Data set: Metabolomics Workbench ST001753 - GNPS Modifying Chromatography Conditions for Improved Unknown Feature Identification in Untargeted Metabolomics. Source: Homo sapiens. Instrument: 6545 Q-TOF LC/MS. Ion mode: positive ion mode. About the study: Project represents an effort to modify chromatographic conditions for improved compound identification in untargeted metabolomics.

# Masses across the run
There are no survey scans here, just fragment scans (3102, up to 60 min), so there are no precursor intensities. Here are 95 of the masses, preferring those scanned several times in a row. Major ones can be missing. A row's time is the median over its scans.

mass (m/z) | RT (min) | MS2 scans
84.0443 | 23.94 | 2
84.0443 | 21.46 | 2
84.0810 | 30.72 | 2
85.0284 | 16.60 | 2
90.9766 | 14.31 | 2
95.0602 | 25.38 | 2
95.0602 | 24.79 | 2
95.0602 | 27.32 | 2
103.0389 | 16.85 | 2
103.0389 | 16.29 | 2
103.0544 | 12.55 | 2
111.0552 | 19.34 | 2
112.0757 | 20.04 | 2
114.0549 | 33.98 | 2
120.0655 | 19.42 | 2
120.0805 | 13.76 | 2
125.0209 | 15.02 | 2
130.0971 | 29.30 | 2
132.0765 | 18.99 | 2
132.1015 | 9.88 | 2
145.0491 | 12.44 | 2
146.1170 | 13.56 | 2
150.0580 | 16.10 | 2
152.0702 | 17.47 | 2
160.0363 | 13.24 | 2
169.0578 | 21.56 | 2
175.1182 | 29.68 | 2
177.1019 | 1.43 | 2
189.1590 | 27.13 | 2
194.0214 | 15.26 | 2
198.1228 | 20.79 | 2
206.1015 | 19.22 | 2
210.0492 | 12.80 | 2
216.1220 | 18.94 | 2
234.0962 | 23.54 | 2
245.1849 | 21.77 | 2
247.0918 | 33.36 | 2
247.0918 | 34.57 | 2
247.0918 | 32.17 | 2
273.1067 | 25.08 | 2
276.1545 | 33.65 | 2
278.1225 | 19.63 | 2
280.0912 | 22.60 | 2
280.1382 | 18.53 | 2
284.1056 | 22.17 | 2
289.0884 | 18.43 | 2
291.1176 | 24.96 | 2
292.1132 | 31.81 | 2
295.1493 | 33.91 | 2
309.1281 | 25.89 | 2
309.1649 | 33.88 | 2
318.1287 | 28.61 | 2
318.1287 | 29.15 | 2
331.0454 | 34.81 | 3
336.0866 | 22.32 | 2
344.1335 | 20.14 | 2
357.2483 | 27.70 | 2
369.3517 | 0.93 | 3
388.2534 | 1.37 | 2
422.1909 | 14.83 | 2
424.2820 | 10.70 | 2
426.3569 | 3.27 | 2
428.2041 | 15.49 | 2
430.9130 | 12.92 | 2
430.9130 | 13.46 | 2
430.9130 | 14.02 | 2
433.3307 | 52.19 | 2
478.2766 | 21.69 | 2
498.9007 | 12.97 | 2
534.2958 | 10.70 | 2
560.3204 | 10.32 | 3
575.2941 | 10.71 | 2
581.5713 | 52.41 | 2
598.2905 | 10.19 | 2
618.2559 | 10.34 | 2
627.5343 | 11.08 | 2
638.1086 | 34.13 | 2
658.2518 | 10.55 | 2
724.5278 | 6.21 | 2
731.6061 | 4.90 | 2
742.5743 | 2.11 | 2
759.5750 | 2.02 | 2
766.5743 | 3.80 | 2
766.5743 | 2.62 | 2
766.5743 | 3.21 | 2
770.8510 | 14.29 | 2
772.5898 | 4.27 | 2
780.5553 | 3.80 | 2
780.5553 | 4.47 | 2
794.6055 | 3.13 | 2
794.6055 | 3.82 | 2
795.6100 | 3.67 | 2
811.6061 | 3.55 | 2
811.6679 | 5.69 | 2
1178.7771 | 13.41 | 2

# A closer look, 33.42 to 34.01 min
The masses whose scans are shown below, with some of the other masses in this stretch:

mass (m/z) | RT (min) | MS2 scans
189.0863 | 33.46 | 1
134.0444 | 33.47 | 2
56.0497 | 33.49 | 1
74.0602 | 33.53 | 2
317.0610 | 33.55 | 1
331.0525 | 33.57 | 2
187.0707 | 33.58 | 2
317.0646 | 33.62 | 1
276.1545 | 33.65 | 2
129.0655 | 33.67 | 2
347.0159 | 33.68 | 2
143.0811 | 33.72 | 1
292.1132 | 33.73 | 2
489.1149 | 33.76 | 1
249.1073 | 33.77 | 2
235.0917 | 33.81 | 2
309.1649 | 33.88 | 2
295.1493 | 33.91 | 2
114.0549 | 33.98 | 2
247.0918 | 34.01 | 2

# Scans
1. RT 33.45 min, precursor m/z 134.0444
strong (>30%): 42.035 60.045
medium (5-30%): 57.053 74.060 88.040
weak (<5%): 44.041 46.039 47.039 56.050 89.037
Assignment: [M+H]+ of C4H7NO4, probably Iminodiacetic acid, O=C(O)CNCC(=O)O. Confidence 0.74. Class: Carboxylic acids and derivatives.
Fragment ions: 42.035 = C2H4N+ (C2H4O4 lost); 56.050 = C3H6N+ (CH2O4 lost); 60.045 = C2H6NO+ (C2H2O3 lost); 88.040 = C3H6NO2+ (CH2O2 lost)
Ranked candidates for C4H7NO4 [M+H]+: Iminodiacetic acid, O=C(O)CNCC(=O)O, p=74%; other, p=26%

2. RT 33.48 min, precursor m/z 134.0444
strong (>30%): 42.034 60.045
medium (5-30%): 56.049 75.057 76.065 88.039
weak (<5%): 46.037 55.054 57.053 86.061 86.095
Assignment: [M+H]+ of C4H7NO4, probably Iminodiacetic acid, O=C(O)CNCC(=O)O. Confidence 0.73. Class: Carboxylic acids and derivatives.
Fragment ions: 42.034 = C2H4N+ (C2H4O4 lost); 56.049 = C3H6N+ (CH2O4 lost); 60.045 = C2H6NO+ (C2H2O3 lost); 88.039 = C3H6NO2+ (CH2O2 lost)
Ranked candidates for C4H7NO4 [M+H]+: Iminodiacetic acid, O=C(O)CNCC(=O)O, p=73%; other, p=27%

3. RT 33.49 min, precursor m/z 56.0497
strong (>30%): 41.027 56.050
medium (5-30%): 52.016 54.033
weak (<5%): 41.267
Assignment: The ion is C3H6N+. Another ion of the same compound would help confirm this. Confidence 0.96.

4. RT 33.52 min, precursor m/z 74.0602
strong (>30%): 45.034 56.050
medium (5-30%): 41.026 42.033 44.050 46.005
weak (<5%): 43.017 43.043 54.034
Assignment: Ion C3H8NO+, likely [M+H]+ of C3H7NO; structure open. Confidence 0.98.
Fragment ions: 42.033 = C2H4N+ (CH4O lost); 44.050 = C2H6N+ (CH2O lost); 45.034 = C2H5O+ (CH3N lost); 56.050 = C3H6N+ (H2O lost)

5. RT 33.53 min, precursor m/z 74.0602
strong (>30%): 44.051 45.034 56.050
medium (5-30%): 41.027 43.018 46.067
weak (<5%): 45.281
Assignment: Ion C3H8NO+, likely [M+H]+ of C3H7NO; structure open. Confidence 0.99.
Fragment ions: 43.018 = C2H3O+ (CH5N lost); 44.051 = C2H6N+ (CH2O lost); 45.034 = C2H5O+ (CH3N lost); 56.050 = C3H6N+ (H2O lost)

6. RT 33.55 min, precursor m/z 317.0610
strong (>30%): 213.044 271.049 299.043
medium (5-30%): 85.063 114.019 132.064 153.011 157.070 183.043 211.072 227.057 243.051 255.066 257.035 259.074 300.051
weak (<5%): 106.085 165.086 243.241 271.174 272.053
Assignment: By mass alone: 132.064 C5H10NO3+, 114.019 C4H4NO3+.

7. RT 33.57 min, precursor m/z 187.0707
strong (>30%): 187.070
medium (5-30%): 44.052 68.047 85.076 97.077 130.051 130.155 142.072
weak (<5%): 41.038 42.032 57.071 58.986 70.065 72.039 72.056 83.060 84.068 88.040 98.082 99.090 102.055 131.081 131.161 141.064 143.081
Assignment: Best ion formula, uncertain: C7H11N2O4+. Confidence 0.74.
Fragment ions: 41.038 = C3H5+; 57.071 = C4H9+; 70.065 = C4H8N+; 83.060 = C4H7N2+; 85.076 = C4H9N2+; 88.040 = C3H6NO2+ (C4H5NO2 lost); 97.077 = C5H9N2+ (C2H2O4 lost); 99.090 = C5H11N2+ (C2O4 lost); 102.055 = C4H8NO2+ (C3H3NO2 lost); 130.051 = C5H8NO3+ (C2H3NO lost); 131.081 = C5H11N2O2+ (C2O2 lost); 143.081 = C6H11N2O2+ (CO2 lost); 187.070 = C7H11N2O4+ precursor

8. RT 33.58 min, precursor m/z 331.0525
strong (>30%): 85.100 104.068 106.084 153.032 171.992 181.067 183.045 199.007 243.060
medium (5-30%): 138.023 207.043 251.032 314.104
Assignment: By mass alone: 85.100 C6H13+. Candidate ion formulas, none certain: C11H15N4O4S2+ 0.14.

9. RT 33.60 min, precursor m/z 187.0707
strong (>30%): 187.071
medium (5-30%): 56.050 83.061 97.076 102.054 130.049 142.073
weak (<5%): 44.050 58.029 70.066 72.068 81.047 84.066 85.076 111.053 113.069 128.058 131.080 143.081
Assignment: The ion is C7H11N2O4+. Confidence 0.99. Class: Carboxylic acids and derivatives.
Fragment ions: 44.050 = C2H6N+; 56.050 = C3H6N+; 70.066 = C4H8N+; 83.061 = C4H7N2+; 85.076 = C4H9N2+; 97.076 = C5H9N2+ (C2H2O4 lost); 102.054 = C4H8NO2+ (C3H3NO2 lost); 130.049 = C5H8NO3+ (C2H3NO lost); 143.081 = C6H11N2O2+ (CO2 lost); 187.071 = C7H11N2O4+ precursor

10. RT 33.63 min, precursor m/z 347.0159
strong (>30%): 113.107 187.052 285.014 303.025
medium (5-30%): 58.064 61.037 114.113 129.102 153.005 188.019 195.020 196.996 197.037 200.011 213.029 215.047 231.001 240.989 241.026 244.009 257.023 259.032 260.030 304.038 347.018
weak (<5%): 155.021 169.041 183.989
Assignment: Losses from the precursor: CO2 to 303.025. By mass alone: 113.107 C6H13N2+, 58.064 C3H8N+.

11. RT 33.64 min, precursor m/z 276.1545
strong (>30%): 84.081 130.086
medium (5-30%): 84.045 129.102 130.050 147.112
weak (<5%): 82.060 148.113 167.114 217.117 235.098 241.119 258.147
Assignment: Level 2: C11H21N3O5 | [M+H]+ | NC(CCCCNC(=O)CCC(N)C(=O)O)C(=O)O. (Organic acids and derivatives / Carboxylic acids and derivatives).
Fragment ions: 84.045 = C4H6NO+; 84.081 = C5H10N+; 129.102 = C6H13N2O+; 130.050 = C5H8NO3+; 130.086 = C6H12NO2+; 147.112 = C6H15N2O2+; 258.147 = C11H20N3O4+ (H2O lost)

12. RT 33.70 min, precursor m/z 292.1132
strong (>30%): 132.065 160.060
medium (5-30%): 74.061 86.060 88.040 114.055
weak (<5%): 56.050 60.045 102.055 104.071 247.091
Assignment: [M+H]+ of C10H17N3O7; best candidate, uncertain: NC(=O)CN(CCN(CC(=O)O)CC(=O)O)CC(=O)O. Confidence 0.51.
Fragment ions: 74.061 = C3H8NO+; 86.060 = C4H8NO+; 88.040 = C3H6NO2+; 114.055 = C5H8NO2+; 132.065 = C5H10NO3+; 160.060 = C6H10NO4+
Ranked candidates for C10H17N3O7 [M+H]+: NC(=O)CN(CCN(CC(=O)O)CC(=O)O)CC(=O)O, p=51%; other, p=49%

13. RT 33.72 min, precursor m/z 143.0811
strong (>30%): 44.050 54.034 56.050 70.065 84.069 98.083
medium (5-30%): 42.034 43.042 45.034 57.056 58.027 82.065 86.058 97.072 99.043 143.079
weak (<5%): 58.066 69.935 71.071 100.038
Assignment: The ion is C6H11N2O2+. Confidence 1.00.
Fragment ions: 42.034 = C2H4N+; 44.050 = C2H6N+ (C4H5NO2 lost); 45.034 = C2H5O+ (C4H6N2O lost); 54.034 = C3H4N+ (C3H7NO2 lost); 56.050 = C3H6N+ (C3H5NO2 lost); 70.065 = C4H8N+ (C2H3NO2 lost); 82.065 = C5H8N+ (CH3NO2 lost); 86.058 = C4H8NO+ (C2H3NO lost); 99.043 = C5H7O2+ (CH4N2 lost)

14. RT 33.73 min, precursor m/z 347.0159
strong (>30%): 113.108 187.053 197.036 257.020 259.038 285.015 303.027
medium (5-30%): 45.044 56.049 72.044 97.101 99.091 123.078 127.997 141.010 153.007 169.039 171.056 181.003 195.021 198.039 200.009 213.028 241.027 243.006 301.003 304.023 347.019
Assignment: Losses from the precursor: CO2 to 303.027. By mass alone: 113.108 C6H13N2+, 99.091 C5H11N2+, 97.101 C7H13+, 72.044 C3H6NO+, 56.049 C3H6N+.

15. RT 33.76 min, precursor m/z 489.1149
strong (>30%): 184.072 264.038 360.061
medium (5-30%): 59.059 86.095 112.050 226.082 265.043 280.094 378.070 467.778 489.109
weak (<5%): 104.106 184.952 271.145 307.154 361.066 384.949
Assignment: [M+H]+, C14H26N4O11P2, C[N+](C)(C)CCOP(=O)([O-])OP(=O)(O)OCC1OC(n2ccc(N)nc2=O)C(O)C1O, Citicoline [level 2]. Class: Nucleosides, nucleotides, and analogues > Pyrimidine nucleotides.
Fragment ions: 86.095 = C5H12N+; 104.106 = C5H14NO+ choline; 112.050 = C4H6N3O+; 489.109 = C14H27N4O11P2+ precursor

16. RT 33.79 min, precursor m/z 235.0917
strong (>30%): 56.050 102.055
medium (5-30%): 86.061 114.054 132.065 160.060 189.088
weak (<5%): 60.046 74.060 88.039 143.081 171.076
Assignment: [M+H]+ of C8H14N2O6; best candidate, uncertain: Ethylenediaminetriacetic acid, O=C(O)CNCCN(CC(=O)O)CC(=O)O. Confidence 0.50.
Fragment ions: 56.050 = C3H6N+; 86.061 = C4H8NO+; 88.039 = C3H6NO2+; 102.055 = C4H8NO2+; 114.054 = C5H8NO2+; 132.065 = C5H10NO3+; 160.060 = C6H10NO4+ (C2H5NO2 lost); 189.088 = C7H13N2O4+ (CH2O2 lost)
Ranked candidates for C8H14N2O6 [M+H]+: Ethylenediaminetriacetic acid, O=C(O)CNCCN(CC(=O)O)CC(=O)O, p=50%; other, p=50%

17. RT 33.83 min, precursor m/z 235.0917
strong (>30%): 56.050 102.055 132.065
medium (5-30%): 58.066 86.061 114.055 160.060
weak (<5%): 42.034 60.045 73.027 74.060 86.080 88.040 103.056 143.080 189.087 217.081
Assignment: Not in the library, but it fragments like EDTA (O=C(O)CN(CCN(CC(=O)O)CC(=O)O)CC(=O)O) offset by -58.0055 = -C2H2O2. That gives C8H14N2O6 ([M+H]+). The formula is firmer than the structure.
Fragment ions: 56.050 = C3H6N+; 60.045 = C2H6NO+; 74.060 = C3H8NO+; 86.061 = C4H8NO+; 88.040 = C3H6NO2+; 102.055 = C4H8NO2+; 114.055 = C5H8NO2+; 132.065 = C5H10NO3+; 160.060 = C6H10NO4+ (C2H5NO2 lost); 189.087 = C7H13N2O4+ (CH2O2 lost)

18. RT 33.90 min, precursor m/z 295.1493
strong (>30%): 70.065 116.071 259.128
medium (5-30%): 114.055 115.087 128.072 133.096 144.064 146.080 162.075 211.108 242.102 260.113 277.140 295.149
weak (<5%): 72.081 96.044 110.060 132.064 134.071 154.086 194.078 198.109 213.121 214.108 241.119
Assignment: Ion C11H23N2O7+, likely [M+H]+ of C11H22N2O7; structure open. Confidence 0.98. Class: Carboxylic acids and derivatives.
Fragment ions: 70.065 = C4H8N+; 72.081 = C4H10N+; 110.060 = C6H8NO+; 114.055 = C5H8NO2+; 115.087 = C5H11N2O+; 116.071 = C5H10NO2+; 128.072 = C6H10NO2+; 133.096 = C5H13N2O2+; 146.080 = C6H12NO3+; 162.075 = C6H12NO4+; 211.108 = C10H15N2O3+; 242.102 = C11H16NO5+ (2 H2O + NH3 lost); 259.128 = C11H19N2O5+ (2 H2O lost); 260.113 = C11H18NO6+ (H2O + NH3 lost); 277.140 = C11H21N2O6+ (H2O lost); 295.149 = C11H23N2O7+ precursor
Ranked candidates for C11H22N2O7 [M+H]+: NCCCC(NCC(=O)C(O)C(O)C(O)CO)C(=O)O, p=15%; NC(CCCNCC(=O)C(O)C(O)C(O)CO)C(=O)O (in silico), p=12%; NC(CCCNCC1(O)OCC(O)C(O)C1O)C(=O)O, p=4%; other, p=69%

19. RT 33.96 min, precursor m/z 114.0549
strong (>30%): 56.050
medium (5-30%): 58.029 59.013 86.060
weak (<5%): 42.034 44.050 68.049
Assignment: Ion C5H8NO2+, likely [M+H]+ of C5H7NO2; structure open. Confidence 0.87.
Fragment ions: 42.034 = C2H4N+ (C3H4O2 lost); 56.050 = C3H6N+ (C2H2O2 lost); 58.029 = C2H4NO+ (C3H4O lost); 59.013 = C2H3O2+ (C3H5N lost); 86.060 = C4H8NO+ (CO lost)
Ranked candidates for C5H7NO2 [M+H]+: N-Methylsuccinimide, CN1C(=O)CCC1=O, p=18%; 2-ethylidene-1,3-oxazolidin-4-one, CC=C1NC(=O)CO1, p=3%; other, p=79%

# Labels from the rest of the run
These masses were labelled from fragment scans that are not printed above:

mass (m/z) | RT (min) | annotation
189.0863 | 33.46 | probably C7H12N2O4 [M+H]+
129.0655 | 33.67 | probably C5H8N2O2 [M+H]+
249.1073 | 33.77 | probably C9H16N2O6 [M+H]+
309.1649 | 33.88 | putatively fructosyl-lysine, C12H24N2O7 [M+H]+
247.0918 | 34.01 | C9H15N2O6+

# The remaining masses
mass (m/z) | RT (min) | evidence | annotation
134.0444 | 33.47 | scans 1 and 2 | likely Iminodiacetic acid, C4H7NO4 [M+H]+
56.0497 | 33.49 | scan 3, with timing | probably [M+H-H2O]+ of the molecule that gives 74.0602 (C3H7NO)
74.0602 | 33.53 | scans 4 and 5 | probably C3H7NO [M+H]+
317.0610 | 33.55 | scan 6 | no label
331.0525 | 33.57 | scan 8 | no label
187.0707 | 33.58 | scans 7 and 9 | tentatively C7H11N2O4+
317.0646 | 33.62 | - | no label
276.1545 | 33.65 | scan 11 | putatively NC(CCCCNC(=O)CCC(N)C(=O)O)C(=O)O, C11H21N3O5 [M+H]+
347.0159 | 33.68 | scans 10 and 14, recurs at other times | no label (perhaps background, or a peak's tail)
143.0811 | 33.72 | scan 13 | C6H11N2O2+
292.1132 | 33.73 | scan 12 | tentatively NC(=O)CN(CCN(CC(=O)O)CC(=O)O)CC(=O)O, C10H17N3O7 [M+H]+, usually a lab contaminant
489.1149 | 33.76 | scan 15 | putatively Citicoline, C14H26N4O11P2 [M+H]+
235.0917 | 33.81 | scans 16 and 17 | tentatively Ethylenediaminetriacetic acid, C8H14N2O6 [M+H]+
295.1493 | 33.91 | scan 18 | probably C11H22N2O7 [M+H]+
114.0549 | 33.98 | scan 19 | probably C5H7NO2 [M+H]+

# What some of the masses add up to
- At 33.53 min, 2 masses probably come from one molecule, C3H7NO: 74.0602 [M+H]+ and 56.0497 [M+H-H2O]+.